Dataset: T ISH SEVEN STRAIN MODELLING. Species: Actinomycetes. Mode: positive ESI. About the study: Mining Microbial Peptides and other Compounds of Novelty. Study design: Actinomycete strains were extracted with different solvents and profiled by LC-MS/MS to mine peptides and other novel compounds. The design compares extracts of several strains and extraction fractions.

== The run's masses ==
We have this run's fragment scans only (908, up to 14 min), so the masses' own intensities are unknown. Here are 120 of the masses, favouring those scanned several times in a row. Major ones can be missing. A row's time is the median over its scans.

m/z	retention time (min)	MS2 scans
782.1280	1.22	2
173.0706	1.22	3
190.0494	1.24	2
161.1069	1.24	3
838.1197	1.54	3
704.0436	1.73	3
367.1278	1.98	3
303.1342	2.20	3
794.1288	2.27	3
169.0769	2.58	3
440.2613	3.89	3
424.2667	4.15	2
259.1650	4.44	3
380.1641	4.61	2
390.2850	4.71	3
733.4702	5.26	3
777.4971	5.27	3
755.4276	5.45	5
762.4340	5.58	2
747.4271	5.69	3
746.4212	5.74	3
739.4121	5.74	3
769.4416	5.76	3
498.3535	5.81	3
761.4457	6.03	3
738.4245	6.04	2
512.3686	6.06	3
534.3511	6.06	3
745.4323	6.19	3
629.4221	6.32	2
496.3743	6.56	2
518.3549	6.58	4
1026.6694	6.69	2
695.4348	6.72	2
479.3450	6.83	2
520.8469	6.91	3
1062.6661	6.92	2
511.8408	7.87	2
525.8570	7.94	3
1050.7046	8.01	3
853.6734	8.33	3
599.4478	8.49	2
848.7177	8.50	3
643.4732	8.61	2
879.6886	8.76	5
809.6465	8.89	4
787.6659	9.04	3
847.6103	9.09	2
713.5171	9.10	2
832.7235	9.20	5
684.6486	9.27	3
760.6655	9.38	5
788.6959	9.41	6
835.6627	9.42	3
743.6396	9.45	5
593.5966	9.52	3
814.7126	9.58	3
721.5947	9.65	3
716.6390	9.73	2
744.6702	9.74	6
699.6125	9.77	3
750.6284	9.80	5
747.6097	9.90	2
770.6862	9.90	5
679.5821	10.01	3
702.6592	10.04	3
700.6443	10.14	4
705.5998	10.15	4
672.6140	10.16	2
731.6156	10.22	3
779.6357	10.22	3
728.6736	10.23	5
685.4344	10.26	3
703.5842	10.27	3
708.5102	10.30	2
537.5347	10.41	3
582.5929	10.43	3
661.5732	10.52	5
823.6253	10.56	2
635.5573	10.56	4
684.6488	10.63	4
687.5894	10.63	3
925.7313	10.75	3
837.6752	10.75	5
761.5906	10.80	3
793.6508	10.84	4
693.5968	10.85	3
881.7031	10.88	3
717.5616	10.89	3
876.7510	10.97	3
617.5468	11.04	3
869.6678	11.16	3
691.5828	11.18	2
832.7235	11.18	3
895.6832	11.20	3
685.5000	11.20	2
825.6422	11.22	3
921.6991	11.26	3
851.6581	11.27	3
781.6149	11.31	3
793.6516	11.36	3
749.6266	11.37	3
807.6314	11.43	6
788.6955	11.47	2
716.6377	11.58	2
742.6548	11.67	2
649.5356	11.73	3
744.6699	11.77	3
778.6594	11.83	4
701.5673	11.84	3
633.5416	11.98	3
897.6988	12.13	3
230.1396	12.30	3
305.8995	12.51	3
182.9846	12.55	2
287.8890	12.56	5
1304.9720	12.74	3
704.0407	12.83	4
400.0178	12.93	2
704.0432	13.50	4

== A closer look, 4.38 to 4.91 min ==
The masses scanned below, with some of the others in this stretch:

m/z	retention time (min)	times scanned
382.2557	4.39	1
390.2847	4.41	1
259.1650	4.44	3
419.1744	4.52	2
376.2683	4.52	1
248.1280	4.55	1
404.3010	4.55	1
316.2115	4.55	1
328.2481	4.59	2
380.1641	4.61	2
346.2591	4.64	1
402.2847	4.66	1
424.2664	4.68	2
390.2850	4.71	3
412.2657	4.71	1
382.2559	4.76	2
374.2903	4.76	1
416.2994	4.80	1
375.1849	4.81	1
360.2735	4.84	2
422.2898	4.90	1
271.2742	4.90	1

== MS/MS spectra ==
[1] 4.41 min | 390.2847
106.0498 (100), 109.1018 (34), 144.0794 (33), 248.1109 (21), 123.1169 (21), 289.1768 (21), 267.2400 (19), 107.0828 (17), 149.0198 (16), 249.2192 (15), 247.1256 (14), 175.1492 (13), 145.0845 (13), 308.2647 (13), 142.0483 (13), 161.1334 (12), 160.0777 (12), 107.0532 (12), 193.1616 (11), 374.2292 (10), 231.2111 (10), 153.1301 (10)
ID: Tentative composition C20H40NO6+.
Peak assignments: m/z 249.2192 C17H29O+; m/z 248.1109 C10H18NO6+; m/z 231.2111 C17H27+; m/z 161.1334 C12H17+; m/z 123.1169 C9H15+; m/z 109.1018 C8H13+

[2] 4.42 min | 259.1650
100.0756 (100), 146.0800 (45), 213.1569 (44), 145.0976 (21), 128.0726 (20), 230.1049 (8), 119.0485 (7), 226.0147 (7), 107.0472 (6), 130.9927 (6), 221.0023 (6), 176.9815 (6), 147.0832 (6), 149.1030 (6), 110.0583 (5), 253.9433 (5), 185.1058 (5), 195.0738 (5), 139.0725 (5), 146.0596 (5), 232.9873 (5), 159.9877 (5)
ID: Likely formula C12H22N2O4 ([M+H]+, ion C12H23N2O4+). Likely class: Carboxylic acids and derivatives.
Peak assignments: m/z 146.0800 C6H12NO3+; m/z 146.0596 C9H8NO+; m/z 145.0976 C6H13N2O2+; m/z 119.0485 C8H7O+; m/z 100.0756 C5H10NO+

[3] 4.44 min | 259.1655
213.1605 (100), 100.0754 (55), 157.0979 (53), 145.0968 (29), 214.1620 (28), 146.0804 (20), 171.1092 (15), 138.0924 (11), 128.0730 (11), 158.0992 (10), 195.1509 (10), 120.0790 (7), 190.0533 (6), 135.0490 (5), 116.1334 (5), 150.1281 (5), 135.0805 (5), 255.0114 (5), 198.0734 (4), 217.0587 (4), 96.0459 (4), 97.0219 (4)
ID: Likely formula C12H22N2O4 ([M+H]+, ion C12H23N2O4+). Likely class: Carboxylic acids and derivatives.
Peak assignments: m/z 213.1605 C11H21N2O2+ (CH2O2 lost); m/z 157.0979 C7H13N2O2+; m/z 150.1281 C10H16N+; m/z 146.0804 C6H12NO3+; m/z 145.0968 C6H13N2O2+; m/z 135.0805 C9H11O+; m/z 100.0754 C5H10NO+

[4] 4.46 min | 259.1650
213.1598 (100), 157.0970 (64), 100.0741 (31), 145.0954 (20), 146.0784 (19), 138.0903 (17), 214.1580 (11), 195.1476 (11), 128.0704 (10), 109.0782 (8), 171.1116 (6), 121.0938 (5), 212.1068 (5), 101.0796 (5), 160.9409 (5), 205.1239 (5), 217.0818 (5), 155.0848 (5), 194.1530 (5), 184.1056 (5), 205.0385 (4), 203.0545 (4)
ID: Likely formula C12H22N2O4 ([M+H]+, ion C12H23N2O4+). Likely class: Carboxylic acids and derivatives.
Peak assignments: m/z 213.1598 C11H21N2O2+ (CH2O2 lost); m/z 195.1476 C11H19N2O+ (CH2O2 + H2O lost); m/z 171.1116 C8H15N2O2+ (C4H8O2 lost); m/z 157.0970 C7H13N2O2+; m/z 138.0903 C8H12NO+; m/z 128.0704 C6H10NO2+

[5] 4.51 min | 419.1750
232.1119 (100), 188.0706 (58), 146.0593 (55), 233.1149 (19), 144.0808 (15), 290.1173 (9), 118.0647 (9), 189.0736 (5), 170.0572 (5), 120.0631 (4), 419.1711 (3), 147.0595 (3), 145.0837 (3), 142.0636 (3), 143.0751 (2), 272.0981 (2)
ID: Small ions: 144.0808 C10H10N+, 118.0647 C8H8N+. Ranked ion formulas (unconfirmed): C20H27N4O4S+ 0.18. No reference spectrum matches.

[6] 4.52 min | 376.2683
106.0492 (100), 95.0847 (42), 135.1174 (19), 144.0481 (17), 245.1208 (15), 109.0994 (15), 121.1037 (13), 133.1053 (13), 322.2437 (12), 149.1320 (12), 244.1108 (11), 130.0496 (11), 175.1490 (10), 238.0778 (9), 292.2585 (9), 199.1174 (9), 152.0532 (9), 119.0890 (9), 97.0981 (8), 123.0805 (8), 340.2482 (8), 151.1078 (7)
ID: Tentative composition C19H38NO6+.
Peak assignments: m/z 340.2482 C19H34NO4+ (2 H2O lost); m/z 175.1490 C13H19+; m/z 149.1320 C11H17+; m/z 135.1174 C10H15+; m/z 130.0496 C5H8NO3+; m/z 123.0805 C8H11O+; m/z 106.0492 C3H8NO3+; m/z 95.0847 C7H11+

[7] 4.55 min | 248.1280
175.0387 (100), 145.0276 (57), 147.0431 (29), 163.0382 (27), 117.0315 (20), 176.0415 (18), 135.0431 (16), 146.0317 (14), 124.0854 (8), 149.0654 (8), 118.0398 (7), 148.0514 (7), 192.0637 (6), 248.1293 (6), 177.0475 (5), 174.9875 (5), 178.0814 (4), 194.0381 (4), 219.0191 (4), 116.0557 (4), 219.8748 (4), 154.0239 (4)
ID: Composition C14H18NO3+; not identified further. Likely class: Benzodioxoles.
Peak assignments: m/z 248.1293 C14H18NO3+ precursor; m/z 192.0637 C10H10NO3+ (C4H8 lost); m/z 175.0387 C10H7O3+ (C4H11N lost); m/z 163.0382 C9H7O3+ (C5H11N lost); m/z 147.0431 C9H7O2+; m/z 145.0276 C9H5O2+; m/z 135.0431 C8H7O2+

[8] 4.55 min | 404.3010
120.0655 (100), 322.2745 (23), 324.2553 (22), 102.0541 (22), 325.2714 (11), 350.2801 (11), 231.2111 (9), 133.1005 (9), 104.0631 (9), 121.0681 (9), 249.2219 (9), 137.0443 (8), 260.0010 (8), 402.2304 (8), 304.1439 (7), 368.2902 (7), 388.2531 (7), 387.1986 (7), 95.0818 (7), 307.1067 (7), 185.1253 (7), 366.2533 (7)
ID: Small ions: 133.1005 C10H13+, 120.0655 C4H10NO3+, 102.0541 C4H8NO2+. Ranked ion formulas (unconfirmed): C21H42NO6+ 0.42. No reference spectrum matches.

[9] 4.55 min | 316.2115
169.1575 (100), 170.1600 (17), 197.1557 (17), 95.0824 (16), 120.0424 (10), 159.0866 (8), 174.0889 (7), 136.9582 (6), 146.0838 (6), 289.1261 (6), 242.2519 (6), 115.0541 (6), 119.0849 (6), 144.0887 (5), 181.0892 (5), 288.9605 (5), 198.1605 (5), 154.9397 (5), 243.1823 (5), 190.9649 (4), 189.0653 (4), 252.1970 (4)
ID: Tentative composition C16H30NO5+.
Peak assignments: m/z 252.1970 C15H26NO2+ (CH2O2 + H2O lost); m/z 169.1575 C11H21O+; m/z 119.0849 C9H11+; m/z 115.0541 C9H7+

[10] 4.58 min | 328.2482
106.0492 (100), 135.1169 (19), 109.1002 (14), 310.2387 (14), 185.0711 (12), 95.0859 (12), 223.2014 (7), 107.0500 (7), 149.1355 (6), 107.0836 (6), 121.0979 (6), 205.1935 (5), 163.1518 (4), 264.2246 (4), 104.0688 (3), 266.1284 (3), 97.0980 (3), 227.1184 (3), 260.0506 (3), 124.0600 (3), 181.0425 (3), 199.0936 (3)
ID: Likely formula C18H33NO4 ([M+H]+, ion C18H34NO4+). Likely class: Carboxylic acids and derivatives.
Peak assignments: m/z 310.2387 C18H32NO3+ (H2O lost); m/z 205.1935 C15H25+; m/z 135.1169 C10H15+; m/z 109.1002 C8H13+; m/z 106.0492 C3H8NO3+; m/z 95.0859 C7H11+

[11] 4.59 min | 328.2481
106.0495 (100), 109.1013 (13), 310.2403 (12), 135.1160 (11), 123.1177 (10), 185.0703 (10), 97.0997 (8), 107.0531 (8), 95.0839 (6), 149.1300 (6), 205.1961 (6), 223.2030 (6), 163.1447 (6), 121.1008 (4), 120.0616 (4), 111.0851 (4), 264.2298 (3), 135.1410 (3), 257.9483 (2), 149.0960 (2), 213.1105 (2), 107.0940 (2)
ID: Likely formula C18H33NO4 ([M+H]+, ion C18H34NO4+). Likely class: Carboxylic acids and derivatives.
Peak assignments: m/z 205.1961 C15H25+; m/z 135.1160 C10H15+; m/z 123.1177 C9H15+; m/z 121.1008 C9H13+; m/z 109.1013 C8H13+; m/z 106.0495 C3H8NO3+; m/z 97.0997 C7H13+

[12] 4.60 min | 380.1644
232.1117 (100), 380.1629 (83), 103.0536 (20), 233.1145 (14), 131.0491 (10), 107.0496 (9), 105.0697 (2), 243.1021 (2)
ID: Likely formula C26H22NO2 ([M]+, ion C26H22NO2+).
Peak assignments: m/z 380.1629 C26H22NO2+ precursor; m/z 232.1117 C17H14N+; m/z 131.0491 C9H7O+; m/z 107.0496 C7H7O+; m/z 103.0536 C8H7+
Structure candidates for C26H22NO2 [M]+, most likely first: O=C(O)C(Cc1ccccc1)[n+]1cc(-c2ccccc2)cc(-c2ccccc2)c1 (in silico) 7%; O=C(O)C(Cc1ccccc1)[n+]1c(-c2ccccc2)cccc1-c1ccccc1 (in silico) 5%; none of these 88%

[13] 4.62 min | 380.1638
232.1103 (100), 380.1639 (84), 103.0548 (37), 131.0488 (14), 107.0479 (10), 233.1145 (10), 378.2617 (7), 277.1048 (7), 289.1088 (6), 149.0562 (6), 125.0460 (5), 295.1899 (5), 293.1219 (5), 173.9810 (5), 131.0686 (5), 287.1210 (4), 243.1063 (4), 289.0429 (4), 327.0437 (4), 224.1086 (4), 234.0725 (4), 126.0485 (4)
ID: Composition C26H22NO2+; not identified further. This scan alone may not settle the call.
Peak assignments: m/z 380.1639 C26H22NO2+ precursor; m/z 232.1103 C17H14N+; m/z 131.0488 C9H7O+; m/z 107.0479 C7H7O+; m/z 103.0548 C8H7+
Structure candidates for C26H22NO2 [M]+, most likely first: O=C(O)C(Cc1ccccc1)[n+]1cc(-c2ccccc2)cc(-c2ccccc2)c1 (in silico) 6%; O=C(O)C(Cc1ccccc1)[n+]1c(-c2ccccc2)cccc1-c1ccccc1 (in silico) 4%; none of these 90%

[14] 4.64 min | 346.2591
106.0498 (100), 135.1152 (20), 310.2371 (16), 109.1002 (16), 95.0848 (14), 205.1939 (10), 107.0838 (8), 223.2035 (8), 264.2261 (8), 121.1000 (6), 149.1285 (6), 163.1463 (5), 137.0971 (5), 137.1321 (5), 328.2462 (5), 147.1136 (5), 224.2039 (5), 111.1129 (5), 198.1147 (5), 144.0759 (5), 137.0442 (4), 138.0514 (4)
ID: Likely formula C18H35NO5 ([M+H]+, ion C18H36NO5+). Likely class: Carboxylic acids and derivatives.
Peak assignments: m/z 328.2462 C18H34NO4+ (H2O lost); m/z 310.2371 C18H32NO3+ (2 H2O lost); m/z 223.2035 C15H27O+; m/z 205.1939 C15H25+; m/z 137.1321 C10H17+; m/z 137.0971 C9H13O+; m/z 137.0442 C4H9O5+; m/z 135.1152 C10H15+; m/z 121.1000 C9H13+; m/z 109.1002 C8H13+; m/z 106.0498 C3H8NO3+; m/z 95.0848 C7H11+

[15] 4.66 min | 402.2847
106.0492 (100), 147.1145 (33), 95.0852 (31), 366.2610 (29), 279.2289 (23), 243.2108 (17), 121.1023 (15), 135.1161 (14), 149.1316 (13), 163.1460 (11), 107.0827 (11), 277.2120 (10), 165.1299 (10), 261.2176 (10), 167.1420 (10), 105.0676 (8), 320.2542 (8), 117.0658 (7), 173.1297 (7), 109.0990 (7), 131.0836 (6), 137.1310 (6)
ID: Likely formula C21H39NO6 ([M+H]+, ion C21H40NO6+).
Peak assignments: m/z 366.2610 C21H36NO4+ (2 H2O lost); m/z 279.2289 C18H31O2+; m/z 243.2108 C18H27+; m/z 167.1420 C11H19O+; m/z 149.1316 C11H17+; m/z 137.1310 C10H17+; m/z 135.1161 C10H15+; m/z 106.0492 C3H8NO3+; m/z 95.0852 C7H11+

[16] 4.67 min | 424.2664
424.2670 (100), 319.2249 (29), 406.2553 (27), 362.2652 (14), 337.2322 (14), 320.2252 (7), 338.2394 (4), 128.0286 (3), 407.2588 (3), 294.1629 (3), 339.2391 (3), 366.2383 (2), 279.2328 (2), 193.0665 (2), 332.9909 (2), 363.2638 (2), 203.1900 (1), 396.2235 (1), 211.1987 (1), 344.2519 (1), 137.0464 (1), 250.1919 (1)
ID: Comes out with scan 15, and together they fit one molecule, C21H39NO6, as [M+H]+ there and [M+Na]+ here. That would make the ion C21H39NNaO6+.
Peak assignments: m/z 424.2670 C21H39NNaO6+ precursor; m/z 406.2553 C21H37NNaO5+ (H2O lost); m/z 362.2652 C20H37NNaO3+ (CH2O3 lost); m/z 337.2322 C18H34NaO4+ (C3H5NO2 lost); m/z 279.2328 C18H31O2+
Structure candidates for C21H39NO6 [M+Na]+, most likely first: O=C(O)CCCCCCCCCCCCCCCCC(=O)NC(CO)C(=O)O (in silico) 11%; O=C(CCCCCCCC1OC1CCCCCCCCO)NC(CO)C(=O)O (in silico) 4%; none of these 85%

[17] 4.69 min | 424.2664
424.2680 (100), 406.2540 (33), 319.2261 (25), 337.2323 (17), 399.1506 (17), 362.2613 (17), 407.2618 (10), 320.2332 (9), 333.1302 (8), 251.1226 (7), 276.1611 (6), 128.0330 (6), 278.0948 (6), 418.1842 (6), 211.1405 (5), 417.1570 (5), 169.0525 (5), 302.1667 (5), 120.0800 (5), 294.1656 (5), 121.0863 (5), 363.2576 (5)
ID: Comes out with scan 15, and the two masses fit one molecule, C21H39NO6, as [M+H]+ there and [M+Na]+ here. That would make the ion C21H39NNaO6+.
Peak assignments: m/z 424.2680 C21H39NNaO6+ precursor; m/z 406.2540 C21H37NNaO5+ (H2O lost); m/z 337.2323 C18H34NaO4+ (C3H5NO2 lost); m/z 294.1656 C14H25NNaO4+; m/z 251.1226 C12H20NaO4+; m/z 128.0330 C5H6NO3+; m/z 121.0863 C5H13O3+; m/z 120.0800 C8H10N+

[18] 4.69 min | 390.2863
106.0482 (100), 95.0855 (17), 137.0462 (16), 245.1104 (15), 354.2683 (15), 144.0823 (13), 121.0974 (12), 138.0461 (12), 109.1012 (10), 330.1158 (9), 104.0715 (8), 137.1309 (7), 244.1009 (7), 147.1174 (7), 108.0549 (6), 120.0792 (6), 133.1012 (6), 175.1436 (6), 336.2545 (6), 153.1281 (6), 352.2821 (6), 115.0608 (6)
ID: Small ions: 153.1281 C10H17O+, 147.1174 C11H15+, 133.1012 C10H13+, 109.1012 C8H13+, 104.0715 C4H10NO2+, 95.0855 C7H11+. No formula scored well. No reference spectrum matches.

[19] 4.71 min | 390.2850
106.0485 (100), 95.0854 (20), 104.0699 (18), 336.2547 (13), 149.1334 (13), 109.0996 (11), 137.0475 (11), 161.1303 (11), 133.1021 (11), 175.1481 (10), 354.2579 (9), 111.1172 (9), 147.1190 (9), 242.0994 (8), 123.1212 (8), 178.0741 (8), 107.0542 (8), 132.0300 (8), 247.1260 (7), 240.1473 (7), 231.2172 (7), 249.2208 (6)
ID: Mass differences fit 3 H2O to 336.2547. Ranked ion formulas (unconfirmed): C20H40NO6+ 0.56. Assuming C20H40NO6+: peaks explained: 336.2547 C20H34NO3+, 249.2208 C17H29O+, 175.1481 C13H19+, 149.1334 C11H17+, 133.1021 C10H13+, 111.1172 C8H15+, 109.0996 C8H13+, 95.0854 C7H11+. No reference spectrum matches.

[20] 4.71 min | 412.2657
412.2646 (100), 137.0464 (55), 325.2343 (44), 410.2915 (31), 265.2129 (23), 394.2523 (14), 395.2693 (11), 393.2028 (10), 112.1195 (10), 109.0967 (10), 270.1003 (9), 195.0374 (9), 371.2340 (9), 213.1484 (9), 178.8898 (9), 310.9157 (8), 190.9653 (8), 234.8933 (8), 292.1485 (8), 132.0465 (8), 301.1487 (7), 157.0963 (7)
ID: Mass differences fit H2O to 394.2523. No formula scored well. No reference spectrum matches.

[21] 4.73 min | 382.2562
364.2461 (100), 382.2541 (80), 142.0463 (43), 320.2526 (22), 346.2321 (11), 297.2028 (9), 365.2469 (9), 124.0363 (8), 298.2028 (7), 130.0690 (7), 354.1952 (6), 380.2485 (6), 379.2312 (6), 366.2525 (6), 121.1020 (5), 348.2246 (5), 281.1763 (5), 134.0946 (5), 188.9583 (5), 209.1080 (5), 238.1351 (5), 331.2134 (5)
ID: Tentative composition C19H37NNaO5+.
Peak assignments: m/z 364.2461 C19H35NNaO4+ (H2O lost); m/z 320.2526 C18H35NNaO2+ (CH2O3 lost); m/z 298.2028 C16H28NO4+; m/z 281.1763 C16H25O4+; m/z 142.0463 C4H9NNaO3+; m/z 134.0946 C7H13NNa+; m/z 124.0363 C4H7NNaO2+; m/z 121.1020 C9H13+

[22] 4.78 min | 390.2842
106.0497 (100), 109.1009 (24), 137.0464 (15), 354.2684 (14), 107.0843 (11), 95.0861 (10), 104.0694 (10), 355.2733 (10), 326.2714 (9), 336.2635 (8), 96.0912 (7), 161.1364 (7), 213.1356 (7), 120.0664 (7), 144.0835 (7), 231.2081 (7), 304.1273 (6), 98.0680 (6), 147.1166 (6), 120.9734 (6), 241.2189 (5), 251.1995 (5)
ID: Tentative composition C20H40NO6+.
Peak assignments: m/z 147.1166 C11H15+; m/z 120.0664 C4H10NO3+; m/z 109.1009 C8H13+; m/z 107.0843 C8H11+; m/z 106.0497 C3H8NO3+; m/z 104.0694 C4H10NO2+; m/z 95.0861 C7H11+

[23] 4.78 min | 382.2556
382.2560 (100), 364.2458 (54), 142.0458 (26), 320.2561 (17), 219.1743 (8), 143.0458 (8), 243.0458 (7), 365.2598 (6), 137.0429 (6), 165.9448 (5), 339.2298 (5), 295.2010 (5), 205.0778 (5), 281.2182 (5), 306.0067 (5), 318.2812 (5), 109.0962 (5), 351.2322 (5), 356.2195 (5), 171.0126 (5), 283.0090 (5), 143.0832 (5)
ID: Tentative composition C19H37NNaO5+.
Peak assignments: m/z 382.2560 C19H37NNaO5+ precursor; m/z 364.2458 C19H35NNaO4+ (H2O lost); m/z 320.2561 C18H35NNaO2+ (CH2O3 lost); m/z 142.0458 C4H9NNaO3+; m/z 137.0429 C4H9O5+

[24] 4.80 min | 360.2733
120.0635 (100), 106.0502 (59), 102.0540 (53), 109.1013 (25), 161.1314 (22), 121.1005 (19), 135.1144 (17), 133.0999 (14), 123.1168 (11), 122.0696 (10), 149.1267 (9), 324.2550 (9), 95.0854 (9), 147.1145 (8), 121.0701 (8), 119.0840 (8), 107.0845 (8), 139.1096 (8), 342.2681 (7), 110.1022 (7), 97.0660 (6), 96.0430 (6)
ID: Likely formula C19H37NO5 ([M+H]+, ion C19H38NO5+).
Peak assignments: m/z 324.2550 C19H34NO3+ (2 H2O lost); m/z 161.1314 C12H17+; m/z 133.0999 C10H13+; m/z 123.1168 C9H15+; m/z 121.1005 C9H13+; m/z 119.0840 C9H11+; m/z 109.1013 C8H13+; m/z 107.0845 C8H11+; m/z 106.0502 C3H8NO3+; m/z 102.0540 C4H8NO2+; m/z 96.0430 C5H6NO+; m/z 95.0854 C7H11+

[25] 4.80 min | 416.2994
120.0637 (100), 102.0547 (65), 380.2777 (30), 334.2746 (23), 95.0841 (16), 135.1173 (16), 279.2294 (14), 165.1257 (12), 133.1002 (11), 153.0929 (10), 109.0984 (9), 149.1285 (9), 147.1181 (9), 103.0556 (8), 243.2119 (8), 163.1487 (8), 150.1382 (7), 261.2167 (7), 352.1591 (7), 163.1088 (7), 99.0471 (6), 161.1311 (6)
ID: Likely formula C22H41NO6 ([M+H]+, ion C22H42NO6+).
Peak assignments: m/z 380.2777 C22H38NO4+ (2 H2O lost); m/z 334.2746 C21H36NO2+; m/z 279.2294 C18H31O2+; m/z 165.1257 C11H17O+; m/z 163.1487 C12H19+; m/z 161.1311 C12H17+; m/z 135.1173 C10H15+; m/z 133.1002 C10H13+; m/z 102.0547 C4H8NO2+; m/z 95.0841 C7H11+
Structure candidates for C22H41NO6 [M+H]+, most likely first: CC(O)C(NC(=O)CCCCCCCCCCCCCCCCC(=O)O)C(=O)O (in silico) 11%; CC(O)CCCCCCC1OC1CCCCCCCC(=O)NC(C(=O)O)C(C)O (in silico) 3%; none of these 86%

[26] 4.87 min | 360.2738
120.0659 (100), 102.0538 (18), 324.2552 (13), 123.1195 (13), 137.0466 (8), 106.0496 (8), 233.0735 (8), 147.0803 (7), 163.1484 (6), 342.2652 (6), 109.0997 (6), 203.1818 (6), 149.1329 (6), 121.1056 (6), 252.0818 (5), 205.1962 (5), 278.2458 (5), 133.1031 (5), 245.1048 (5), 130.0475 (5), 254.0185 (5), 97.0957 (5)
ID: Likely formula C19H37NO5 ([M+H]+, ion C19H38NO5+). Likely class: Carboxylic acids and derivatives.
Peak assignments: m/z 342.2652 C19H36NO4+ (H2O lost); m/z 324.2552 C19H34NO3+ (2 H2O lost); m/z 278.2458 C18H32NO+; m/z 163.1484 C12H19+; m/z 149.1329 C11H17+; m/z 147.0803 C10H11O+; m/z 120.0659 C4H10NO3+; m/z 109.0997 C8H13+; m/z 106.0496 C3H8NO3+; m/z 102.0538 C4H8NO2+

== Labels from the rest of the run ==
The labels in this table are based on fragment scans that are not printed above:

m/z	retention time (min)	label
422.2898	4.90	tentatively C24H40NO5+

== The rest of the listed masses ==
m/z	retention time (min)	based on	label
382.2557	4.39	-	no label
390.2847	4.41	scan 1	tentatively C20H40NO6+
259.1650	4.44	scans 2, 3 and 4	probably C12H22N2O4 [M+H]+
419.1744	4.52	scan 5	no label
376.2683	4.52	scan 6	tentatively C19H38NO6+
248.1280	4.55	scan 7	C14H18NO3+
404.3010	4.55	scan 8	no label
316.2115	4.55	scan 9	tentatively C16H30NO5+
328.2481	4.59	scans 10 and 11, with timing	probably [M+H-H2O]+ of the molecule that gives 346.2591 (C18H35NO5)
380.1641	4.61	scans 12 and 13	probably C26H22NO2 [M]+
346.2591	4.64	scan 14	probably C18H35NO5 [M+H]+
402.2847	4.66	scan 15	probably C21H39NO6 [M+H]+
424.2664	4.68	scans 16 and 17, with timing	probably [M+Na]+ of the molecule that gives 402.2847 (C21H39NO6)
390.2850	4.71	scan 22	tentatively C20H40NO6+
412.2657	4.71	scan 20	no label
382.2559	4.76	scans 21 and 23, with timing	probably [M+Na]+ of the molecule that gives 360.2735 (C19H37NO5)
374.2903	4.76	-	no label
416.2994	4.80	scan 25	probably C22H41NO6 [M+H]+
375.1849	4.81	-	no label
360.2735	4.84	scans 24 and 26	probably C19H37NO5 [M+H]+
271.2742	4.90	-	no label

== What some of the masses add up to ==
- At 4.64 min, 2 masses probably come from one molecule, C18H35NO5: 346.2591 [M+H]+ and 328.2481 [M+H-H2O]+.
- At 4.66 min, 2 masses probably come from one molecule, C21H39NO6: 402.2847 [M+H]+ and 424.2664 [M+Na]+.
- At 4.84 min, 2 masses probably come from one molecule, C19H37NO5: 360.2735 [M+H]+ and 382.2559 [M+Na]+.